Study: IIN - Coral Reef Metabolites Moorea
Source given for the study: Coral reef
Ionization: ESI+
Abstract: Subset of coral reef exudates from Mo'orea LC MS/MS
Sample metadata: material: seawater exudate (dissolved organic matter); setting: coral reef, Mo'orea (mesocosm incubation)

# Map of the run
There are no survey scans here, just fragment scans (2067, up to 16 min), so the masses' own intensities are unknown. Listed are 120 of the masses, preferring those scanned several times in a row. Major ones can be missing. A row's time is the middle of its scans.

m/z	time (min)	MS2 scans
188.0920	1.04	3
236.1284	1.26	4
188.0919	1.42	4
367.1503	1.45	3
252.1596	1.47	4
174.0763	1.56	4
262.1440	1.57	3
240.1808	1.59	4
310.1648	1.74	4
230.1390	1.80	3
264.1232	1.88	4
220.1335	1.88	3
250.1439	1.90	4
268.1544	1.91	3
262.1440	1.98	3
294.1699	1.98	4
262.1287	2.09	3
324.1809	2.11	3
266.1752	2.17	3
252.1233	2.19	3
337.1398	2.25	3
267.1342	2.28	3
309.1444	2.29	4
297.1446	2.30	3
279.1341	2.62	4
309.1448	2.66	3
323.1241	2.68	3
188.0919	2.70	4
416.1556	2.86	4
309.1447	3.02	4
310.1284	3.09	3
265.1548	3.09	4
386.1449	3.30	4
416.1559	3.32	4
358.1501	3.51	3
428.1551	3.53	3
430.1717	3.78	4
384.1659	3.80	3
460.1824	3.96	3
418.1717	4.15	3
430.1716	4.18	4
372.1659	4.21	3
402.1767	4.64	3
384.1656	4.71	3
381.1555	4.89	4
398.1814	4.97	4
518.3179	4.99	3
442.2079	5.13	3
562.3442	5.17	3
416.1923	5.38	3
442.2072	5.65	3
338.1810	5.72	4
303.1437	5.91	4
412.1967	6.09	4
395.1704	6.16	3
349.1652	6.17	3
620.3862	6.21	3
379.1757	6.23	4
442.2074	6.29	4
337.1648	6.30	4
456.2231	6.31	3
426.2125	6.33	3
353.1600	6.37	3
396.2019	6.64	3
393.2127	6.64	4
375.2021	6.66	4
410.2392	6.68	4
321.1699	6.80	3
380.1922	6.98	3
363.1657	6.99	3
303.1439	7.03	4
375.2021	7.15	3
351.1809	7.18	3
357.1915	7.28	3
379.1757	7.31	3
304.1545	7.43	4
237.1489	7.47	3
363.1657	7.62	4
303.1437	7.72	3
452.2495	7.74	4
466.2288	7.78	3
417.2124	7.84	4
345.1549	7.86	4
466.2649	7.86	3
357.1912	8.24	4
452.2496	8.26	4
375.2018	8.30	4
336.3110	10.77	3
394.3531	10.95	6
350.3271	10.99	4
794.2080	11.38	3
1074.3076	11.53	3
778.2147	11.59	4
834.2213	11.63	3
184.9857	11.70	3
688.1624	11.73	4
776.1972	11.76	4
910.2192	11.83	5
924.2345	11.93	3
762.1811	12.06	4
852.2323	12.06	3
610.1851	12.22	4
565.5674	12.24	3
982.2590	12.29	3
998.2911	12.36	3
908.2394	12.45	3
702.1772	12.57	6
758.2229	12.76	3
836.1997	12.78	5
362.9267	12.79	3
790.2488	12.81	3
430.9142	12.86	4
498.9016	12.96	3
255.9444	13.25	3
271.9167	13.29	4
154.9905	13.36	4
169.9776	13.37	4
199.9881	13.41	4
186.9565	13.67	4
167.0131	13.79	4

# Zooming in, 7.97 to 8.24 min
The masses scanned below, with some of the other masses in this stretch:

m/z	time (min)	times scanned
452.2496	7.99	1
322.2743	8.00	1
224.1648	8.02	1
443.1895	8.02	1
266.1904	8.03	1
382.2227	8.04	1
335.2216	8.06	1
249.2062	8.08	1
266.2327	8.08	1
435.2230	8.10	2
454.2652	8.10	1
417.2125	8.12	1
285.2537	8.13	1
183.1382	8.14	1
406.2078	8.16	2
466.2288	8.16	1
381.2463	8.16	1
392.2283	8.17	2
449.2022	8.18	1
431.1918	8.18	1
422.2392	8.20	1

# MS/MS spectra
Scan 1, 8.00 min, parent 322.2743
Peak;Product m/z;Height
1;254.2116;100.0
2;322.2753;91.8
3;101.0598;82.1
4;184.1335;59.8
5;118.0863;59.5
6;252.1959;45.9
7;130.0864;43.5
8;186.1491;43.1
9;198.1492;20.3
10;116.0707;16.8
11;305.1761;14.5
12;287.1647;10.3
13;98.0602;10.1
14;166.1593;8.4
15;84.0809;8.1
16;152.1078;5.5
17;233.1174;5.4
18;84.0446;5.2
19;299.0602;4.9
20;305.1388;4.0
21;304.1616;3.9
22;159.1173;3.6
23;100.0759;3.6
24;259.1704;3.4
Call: Likely formula C20H35NO2 ([M+H]+, ion C20H36NO2+). Confidence 0.89.
Assigned peaks:
m/z 322.2753 C20H36NO2+ precursor
m/z 254.2116 C15H28NO2+ (C5H8 lost)
m/z 252.1959 C15H26NO2+ (C5H10 lost)
m/z 198.1492 C11H20NO2+
m/z 186.1491 C10H20NO2+
m/z 184.1335 C10H18NO2+
m/z 166.1593 C11H20N+
m/z 152.1078 C9H14NO+
m/z 130.0864 C6H12NO2+
m/z 118.0863 C5H12NO2+
m/z 116.0707 C5H10NO2+
m/z 101.0598 C5H9O2+
m/z 98.0602 C5H8NO+
m/z 84.0809 C5H10N+
m/z 84.0446 C4H6NO+

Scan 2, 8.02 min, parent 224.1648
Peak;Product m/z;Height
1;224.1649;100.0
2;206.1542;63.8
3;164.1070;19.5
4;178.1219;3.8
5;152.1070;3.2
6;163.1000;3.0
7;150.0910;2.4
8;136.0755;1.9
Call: Composition C13H22NO2+; not identified further. Confidence 1.00.
Assigned peaks:
m/z 224.1649 C13H22NO2+ precursor
m/z 206.1542 C13H20NO+ (H2O lost)
m/z 178.1219 C11H16NO+ (C2H6O lost)
m/z 164.1070 C10H14NO+ (C3H8O lost)
m/z 152.1070 C9H14NO+ (C4H8O lost)

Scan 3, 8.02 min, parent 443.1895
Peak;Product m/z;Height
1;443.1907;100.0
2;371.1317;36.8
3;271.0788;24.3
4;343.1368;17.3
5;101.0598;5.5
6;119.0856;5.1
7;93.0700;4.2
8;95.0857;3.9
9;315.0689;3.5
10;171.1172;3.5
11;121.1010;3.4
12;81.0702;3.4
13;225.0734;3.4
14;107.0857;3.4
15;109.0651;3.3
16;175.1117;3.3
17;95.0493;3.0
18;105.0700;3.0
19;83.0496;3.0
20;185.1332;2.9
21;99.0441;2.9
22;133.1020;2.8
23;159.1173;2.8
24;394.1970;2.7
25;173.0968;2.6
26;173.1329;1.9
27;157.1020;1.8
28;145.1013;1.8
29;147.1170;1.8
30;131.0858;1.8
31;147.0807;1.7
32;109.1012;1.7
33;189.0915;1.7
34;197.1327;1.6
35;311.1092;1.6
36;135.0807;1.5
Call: Low-mass fragments fit 173.1329 C13H17+, 171.1172 C13H15+, 159.1173 C12H15+, 121.1010 C9H13+, 119.0856 C9H11+, 109.0651 C7H9O+, 107.0857 C8H11+, 105.0700 C8H9+, 101.0598 C5H9O2+, 99.0441 C5H7O2+, 95.0857 C7H11+, 95.0493 C6H7O+, 93.0700 C7H9+, 83.0496 C5H7O+, 81.0702 C6H9+. Formula candidates: C25H31O5S+, score 0.48; C19H32NaO10+, score 0.48.

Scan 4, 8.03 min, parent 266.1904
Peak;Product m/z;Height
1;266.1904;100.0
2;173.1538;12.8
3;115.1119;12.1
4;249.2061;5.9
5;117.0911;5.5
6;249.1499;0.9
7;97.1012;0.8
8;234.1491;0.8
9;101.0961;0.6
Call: Low-mass fragments fit 173.1538 C10H21O2+, 117.0911 C6H13O2+, 115.1119 C7H15O+.

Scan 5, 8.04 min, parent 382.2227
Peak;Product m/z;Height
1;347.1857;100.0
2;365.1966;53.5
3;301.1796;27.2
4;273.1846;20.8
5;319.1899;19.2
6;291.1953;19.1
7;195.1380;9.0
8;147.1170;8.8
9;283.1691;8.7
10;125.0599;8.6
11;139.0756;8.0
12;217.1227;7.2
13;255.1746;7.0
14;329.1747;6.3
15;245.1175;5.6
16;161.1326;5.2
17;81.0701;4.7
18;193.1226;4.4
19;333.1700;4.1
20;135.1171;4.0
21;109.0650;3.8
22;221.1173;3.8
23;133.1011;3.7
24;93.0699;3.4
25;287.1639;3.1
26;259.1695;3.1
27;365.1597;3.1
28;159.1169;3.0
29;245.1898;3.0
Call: Likely formula C20H28O6 ([M+NH4]+, ion C20H32NO6+). Confidence 1.00.
Assigned peaks:
m/z 365.1966 C20H29O6+ (NH3 lost)
m/z 347.1857 C20H27O5+ (H2O + NH3 lost)
m/z 333.1700 C19H25O5+
m/z 329.1747 C20H25O4+ (2 H2O + NH3 lost)
m/z 319.1899 C19H27O4+ (CH5NO2 lost)
m/z 301.1796 C19H25O3+
m/z 291.1953 C18H27O3+ (C2H5NO3 lost)
m/z 283.1691 C19H23O2+
m/z 273.1846 C18H25O2+
m/z 255.1746 C18H23O+
m/z 217.1227 C14H17O2+
m/z 195.1380 C12H19O2+
m/z 193.1226 C12H17O2+
m/z 161.1326 C12H17+
m/z 147.1170 C11H15+
m/z 139.0756 C8H11O2+
m/z 135.1171 C10H15+
m/z 125.0599 C7H9O2+
m/z 81.0701 C6H9+

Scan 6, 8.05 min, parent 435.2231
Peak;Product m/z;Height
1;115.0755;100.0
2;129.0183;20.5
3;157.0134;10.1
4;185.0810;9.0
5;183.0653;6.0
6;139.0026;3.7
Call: Likely formula C20H34O10 ([M+H]+, ion C20H35O10+). Confidence 0.96. Class: Carboxylic acids and derivatives.
Assigned peaks:
m/z 185.0810 C9H13O4+
m/z 183.0653 C9H11O4+
m/z 157.0134 C6H5O5+
m/z 129.0183 C5H5O4+
m/z 115.0755 C6H11O2+

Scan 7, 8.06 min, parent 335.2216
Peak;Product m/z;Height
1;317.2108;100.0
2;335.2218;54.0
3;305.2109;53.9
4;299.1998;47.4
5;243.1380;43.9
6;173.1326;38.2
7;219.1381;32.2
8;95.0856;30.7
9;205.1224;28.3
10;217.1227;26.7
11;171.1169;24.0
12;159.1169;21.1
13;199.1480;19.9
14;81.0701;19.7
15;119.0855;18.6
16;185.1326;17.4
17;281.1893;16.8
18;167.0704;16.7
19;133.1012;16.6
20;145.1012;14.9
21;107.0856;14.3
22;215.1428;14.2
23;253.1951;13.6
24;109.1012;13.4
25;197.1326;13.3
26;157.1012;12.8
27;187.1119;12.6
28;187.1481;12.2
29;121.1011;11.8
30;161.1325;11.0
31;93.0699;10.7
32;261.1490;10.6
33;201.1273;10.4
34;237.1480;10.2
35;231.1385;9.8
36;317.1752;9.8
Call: Composition C20H31O4+; not identified further. Confidence 1.00.
Assigned peaks:
m/z 335.2218 C20H31O4+ precursor
m/z 317.2108 C20H29O3+ (H2O lost)
m/z 305.2109 C19H29O3+ (CH2O lost)
m/z 299.1998 C20H27O2+ (2 H2O lost)
m/z 281.1893 C20H25O+ (3 H2O lost)
m/z 261.1490 C16H21O3+ (C4H10O lost)
m/z 253.1951 C19H25+
m/z 237.1480 C14H21O3+ (C6H10O lost)
m/z 231.1385 C15H19O2+
m/z 219.1381 C14H19O2+
m/z 217.1227 C14H17O2+
m/z 215.1428 C15H19O+
m/z 205.1224 C13H17O2+
m/z 201.1273 C14H17O+
m/z 199.1480 C15H19+
m/z 187.1481 C14H19+
m/z 187.1119 C13H15O+
m/z 185.1326 C14H17+
m/z 173.1326 C13H17+
m/z 171.1169 C13H15+
m/z 167.0704 C9H11O3+
m/z 161.1325 C12H17+
m/z 159.1169 C12H15+
m/z 157.1012 C12H13+
m/z 145.1012 C11H13+
m/z 133.1012 C10H13+
m/z 121.1011 C9H13+
m/z 119.0855 C9H11+
m/z 109.1012 C8H13+
m/z 107.0856 C8H11+
m/z 95.0856 C7H11+
m/z 93.0699 C7H9+
m/z 81.0701 C6H9+

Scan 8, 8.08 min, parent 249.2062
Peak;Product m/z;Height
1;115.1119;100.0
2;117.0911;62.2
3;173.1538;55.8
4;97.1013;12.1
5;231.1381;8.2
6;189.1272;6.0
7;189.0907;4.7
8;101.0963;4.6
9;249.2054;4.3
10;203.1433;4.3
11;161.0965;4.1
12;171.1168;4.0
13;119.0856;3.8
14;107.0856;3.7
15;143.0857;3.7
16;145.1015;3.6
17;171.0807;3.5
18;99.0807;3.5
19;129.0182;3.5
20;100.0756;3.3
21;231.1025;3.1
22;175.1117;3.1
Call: Likely formula C13H28O4 ([M+H]+, ion C13H29O4+). Confidence 0.99.
Assigned peaks:
m/z 249.2054 C13H29O4+ precursor
m/z 173.1538 C10H21O2+ (C3H8O2 lost)
m/z 117.0911 C6H13O2+
m/z 115.1119 C7H15O+
m/z 101.0963 C6H13O+
m/z 97.1013 C7H13+

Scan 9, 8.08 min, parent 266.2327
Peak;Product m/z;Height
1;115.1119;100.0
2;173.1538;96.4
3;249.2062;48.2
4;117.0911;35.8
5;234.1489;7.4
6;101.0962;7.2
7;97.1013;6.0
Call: Appears at about the same time as scan 8, and together they fit one molecule, C13H28O4, as [M+H]+ there and [M+NH4]+ here. [M+NH4]+ of C13H28O4, probably Tri(propylene glycol) butyl ether, CCCCOCC(C)OCC(C)OCC(C)O. Confidence 0.71.
Ranked candidates for C13H28O4 [M+NH4]+:
Tri(propylene glycol) butyl ether, CCCCOCC(C)OCC(C)OCC(C)O, p=0.71
3-[3-(3-butoxypropoxy)propoxy]propan-1-ol, CCCCOCCCOCCCOCCCO, p=0.08
something else, p=0.21
Assigned peaks:
m/z 249.2062 C13H29O4+ (NH3 lost)
m/z 173.1538 C10H21O2+ (piece *C(C)COC(C)COCCCC)
m/z 117.0911 C6H13O2+ (piece *CC(C)OCC(C)O)
m/z 115.1119 C7H15O+ (piece *C(C)COCCCC)
m/z 101.0962 C6H13O+
m/z 97.1013 C7H13+

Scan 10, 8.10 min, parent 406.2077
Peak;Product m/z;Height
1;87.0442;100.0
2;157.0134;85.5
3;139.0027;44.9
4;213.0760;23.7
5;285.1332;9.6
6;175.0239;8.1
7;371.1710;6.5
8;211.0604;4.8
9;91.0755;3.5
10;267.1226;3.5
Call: Likely formula C18H28O9 ([M+NH4]+, ion C18H32NO9+). Confidence 0.94.
Assigned peaks:
m/z 371.1710 C18H27O8+ (H2O + NH3 lost)
m/z 285.1332 C14H21O6+
m/z 213.0760 C10H13O5+
m/z 211.0604 C10H11O5+
m/z 175.0239 C6H7O6+
m/z 157.0134 C6H5O5+
m/z 87.0442 C4H7O2+

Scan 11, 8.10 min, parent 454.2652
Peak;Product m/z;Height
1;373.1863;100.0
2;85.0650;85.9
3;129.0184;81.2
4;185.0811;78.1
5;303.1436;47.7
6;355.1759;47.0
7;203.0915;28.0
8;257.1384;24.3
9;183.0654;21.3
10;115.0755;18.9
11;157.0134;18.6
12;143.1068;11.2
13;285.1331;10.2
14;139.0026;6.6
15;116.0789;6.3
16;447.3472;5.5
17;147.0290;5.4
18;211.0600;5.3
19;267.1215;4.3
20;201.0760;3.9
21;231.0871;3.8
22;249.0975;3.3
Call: Tentative composition C20H40NO10+. Confidence 0.54.
Assigned peaks:
m/z 373.1863 C18H29O8+
m/z 355.1759 C18H27O7+
m/z 211.0600 C10H11O5+
m/z 203.0915 C9H15O5+
m/z 185.0811 C9H13O4+
m/z 183.0654 C9H11O4+
m/z 157.0134 C6H5O5+
m/z 147.0290 C5H7O5+
m/z 143.1068 C8H15O2+
m/z 129.0184 C5H5O4+
m/z 115.0755 C6H11O2+
m/z 85.0650 C5H9O+

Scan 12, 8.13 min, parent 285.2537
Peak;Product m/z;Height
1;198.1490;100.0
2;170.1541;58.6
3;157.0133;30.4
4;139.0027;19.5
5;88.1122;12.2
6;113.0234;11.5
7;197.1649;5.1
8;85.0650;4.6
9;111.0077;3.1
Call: [M+H]+ of C16H32N2O2; best candidate, uncertain: N,N'-dipentylhexanediamide, CCCCCNC(=O)CCCCC(=O)NCCCCC. Confidence 0.56.
Ranked candidates for C16H32N2O2 [M+H]+:
N,N'-dipentylhexanediamide, CCCCCNC(=O)CCCCC(=O)NCCCCC, p=0.56
N,N'-bis(3-methylbutyl)hexanediamide, CC(C)CCNC(=O)CCCCC(=O)NCCC(C)C, p=0.06
something else, p=0.38
Assigned peaks:
m/z 198.1490 C11H20NO2+ (C5H13N lost)
m/z 197.1649 C11H21N2O+ (C5H12O lost)
m/z 170.1541 C10H20NO+
m/z 88.1122 C5H14N+
m/z 85.0650 C5H9O+

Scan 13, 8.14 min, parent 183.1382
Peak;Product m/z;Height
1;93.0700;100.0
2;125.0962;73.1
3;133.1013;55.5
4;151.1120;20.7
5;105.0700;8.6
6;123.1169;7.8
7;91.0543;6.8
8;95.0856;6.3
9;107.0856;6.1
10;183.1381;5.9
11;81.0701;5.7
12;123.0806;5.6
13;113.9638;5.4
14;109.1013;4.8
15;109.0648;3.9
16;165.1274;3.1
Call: Composition C11H19O2+; not identified further. Confidence 1.00.
Assigned peaks:
m/z 183.1381 C11H19O2+ precursor
m/z 151.1120 C10H15O+ (CH4O lost)
m/z 133.1013 C10H13+
m/z 125.0962 C8H13O+ (C3H6O lost)
m/z 123.1169 C9H15+ (C2H4O2 lost)
m/z 123.0806 C8H11O+ (C3H8O lost)
m/z 109.1013 C8H13+ (C3H6O2 lost)
m/z 107.0856 C8H11+ (C3H8O2 lost)
m/z 105.0700 C8H9+
m/z 95.0856 C7H11+ (C4H8O2 lost)
m/z 93.0700 C7H9+ (C4H10O2 lost)
m/z 91.0543 C7H7+
m/z 81.0701 C6H9+

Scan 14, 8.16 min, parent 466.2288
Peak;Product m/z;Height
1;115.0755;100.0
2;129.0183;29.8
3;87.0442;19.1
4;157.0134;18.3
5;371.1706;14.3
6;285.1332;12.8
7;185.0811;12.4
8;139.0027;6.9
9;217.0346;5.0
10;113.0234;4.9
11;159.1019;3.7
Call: Likely formula C20H32O11 ([M+NH4]+, ion C20H36NO11+). Confidence 0.99. Class: Carboxylic acids and derivatives.
Assigned peaks:
m/z 371.1706 C18H27O8+
m/z 285.1332 C14H21O6+
m/z 217.0346 C8H9O7+
m/z 185.0811 C9H13O4+
m/z 157.0134 C6H5O5+
m/z 129.0183 C5H5O4+
m/z 115.0755 C6H11O2+
m/z 113.0234 C5H5O3+
m/z 87.0442 C4H7O2+

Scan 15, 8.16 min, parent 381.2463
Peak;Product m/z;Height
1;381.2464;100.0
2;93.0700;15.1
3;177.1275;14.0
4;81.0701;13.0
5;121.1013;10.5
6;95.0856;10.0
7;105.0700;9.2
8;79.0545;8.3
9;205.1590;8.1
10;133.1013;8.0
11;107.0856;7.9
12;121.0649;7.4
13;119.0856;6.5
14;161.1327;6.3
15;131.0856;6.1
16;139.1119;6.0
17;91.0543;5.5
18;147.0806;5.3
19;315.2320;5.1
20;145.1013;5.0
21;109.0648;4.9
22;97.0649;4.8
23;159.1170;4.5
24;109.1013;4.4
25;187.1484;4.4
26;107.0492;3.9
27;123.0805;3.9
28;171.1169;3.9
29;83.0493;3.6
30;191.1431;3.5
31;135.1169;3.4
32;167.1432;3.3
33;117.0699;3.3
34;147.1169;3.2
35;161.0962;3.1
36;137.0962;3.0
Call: Formula candidates: C22H37O3S+, score 0.55. Assuming C22H37O3S+: assigned product ions: 315.2320 C21H31O2+, 205.1590 C14H21O+, 191.1431 C13H19O+, 187.1484 C14H19+, 177.1275 C12H17O+, 171.1169 C13H15+, 167.1432 C11H19O+, 161.1327 C12H17+, 161.0962 C11H13O+, 159.1170 C12H15+, 147.1169 C11H15+, 147.0806 C10H11O+, 145.1013 C11H13+, 139.1119 C9H15O+, 137.0962 C9H13O+, 135.1169 C10H15+, 133.1013 C10H13+, 131.0856 C10H11+, 123.0805 C8H11O+, 121.1013 C9H13+, 121.0649 C8H9O+, 119.0856 C9H11+, 117.0699 C9H9+, 109.1013 C8H13+, 109.0648 C7H9O+, 107.0856 C8H11+, 107.0492 C7H7O+, 105.0700 C8H9+, 97.0649 C6H9O+, 95.0856 C7H11+, 93.0700 C7H9+, 91.0543 C7H7+, 83.0493 C5H7O+, 81.0701 C6H9+, 79.0545 C6H7+.

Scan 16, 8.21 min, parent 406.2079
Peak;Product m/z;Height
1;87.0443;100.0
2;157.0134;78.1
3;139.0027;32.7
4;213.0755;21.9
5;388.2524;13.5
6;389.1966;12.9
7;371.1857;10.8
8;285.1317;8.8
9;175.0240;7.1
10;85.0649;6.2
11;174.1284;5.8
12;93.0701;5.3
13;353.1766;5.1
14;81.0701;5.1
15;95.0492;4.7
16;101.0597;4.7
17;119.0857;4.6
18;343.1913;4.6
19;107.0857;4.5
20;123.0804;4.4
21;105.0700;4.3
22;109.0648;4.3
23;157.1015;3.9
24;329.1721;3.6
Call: Likely formula C18H28O9 ([M+NH4]+, ion C18H32NO9+). Confidence 0.89.
Assigned peaks:
m/z 213.0755 C10H13O5+
m/z 175.0240 C6H7O6+
m/z 174.1284 C12H16N+
m/z 157.0134 C6H5O5+
m/z 123.0804 C8H11O+
m/z 119.0857 C9H11+
m/z 109.0648 C7H9O+
m/z 107.0857 C8H11+
m/z 105.0700 C8H9+
m/z 101.0597 C5H9O2+
m/z 95.0492 C6H7O+
m/z 93.0701 C7H9+
m/z 87.0443 C4H7O2+
m/z 85.0649 C5H9O+
m/z 81.0701 C6H9+

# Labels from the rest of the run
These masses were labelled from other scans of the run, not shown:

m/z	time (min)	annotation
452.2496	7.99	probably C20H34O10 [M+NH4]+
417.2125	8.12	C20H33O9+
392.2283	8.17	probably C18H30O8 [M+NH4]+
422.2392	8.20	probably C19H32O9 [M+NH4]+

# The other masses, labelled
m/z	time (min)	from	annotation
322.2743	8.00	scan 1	probably C20H35NO2 [M+H]+
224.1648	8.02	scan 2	C13H22NO2+
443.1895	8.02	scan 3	unknown
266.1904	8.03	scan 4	unknown
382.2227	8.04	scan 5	probably C20H28O6 [M+NH4]+
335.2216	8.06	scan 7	C20H31O4+
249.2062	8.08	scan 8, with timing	probably [M+H]+ of the molecule that gives 266.2327 (likely Tri(propylene glycol) butyl ether), usually a lab contaminant
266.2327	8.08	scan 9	likely Tri(propylene glycol) butyl ether, C13H28O4 [M+NH4]+, usually a lab contaminant
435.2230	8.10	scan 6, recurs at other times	probably C20H34O10 [M+H]+ (perhaps background, or a peak's tail)
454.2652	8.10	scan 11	tentatively C20H40NO10+
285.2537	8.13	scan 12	tentatively N,N'-dipentylhexanediamide, C16H32N2O2 [M+H]+, usually a lab contaminant
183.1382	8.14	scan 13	C11H19O2+
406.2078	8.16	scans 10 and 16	probably C18H28O9 [M+NH4]+
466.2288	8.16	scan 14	probably C20H32O11 [M+NH4]+
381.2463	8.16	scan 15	unknown
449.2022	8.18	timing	probably [M+H]+ of the molecule that gives 466.2288 (C20H32O11)
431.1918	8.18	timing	probably [M+H-H2O]+ of the molecule that gives 466.2288 (C20H32O11)

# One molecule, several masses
- At 8.08 min, 2 masses probably come from one molecule, likely Tri(propylene glycol) butyl ether (C13H28O4), usually a lab contaminant: 266.2327 [M+NH4]+ and 249.2062 [M+H]+.
- At 8.16 min, 3 masses probably come from one molecule, C20H32O11: 466.2288 [M+NH4]+, 449.2022 [M+H]+ and 431.1918 [M+H-H2O]+.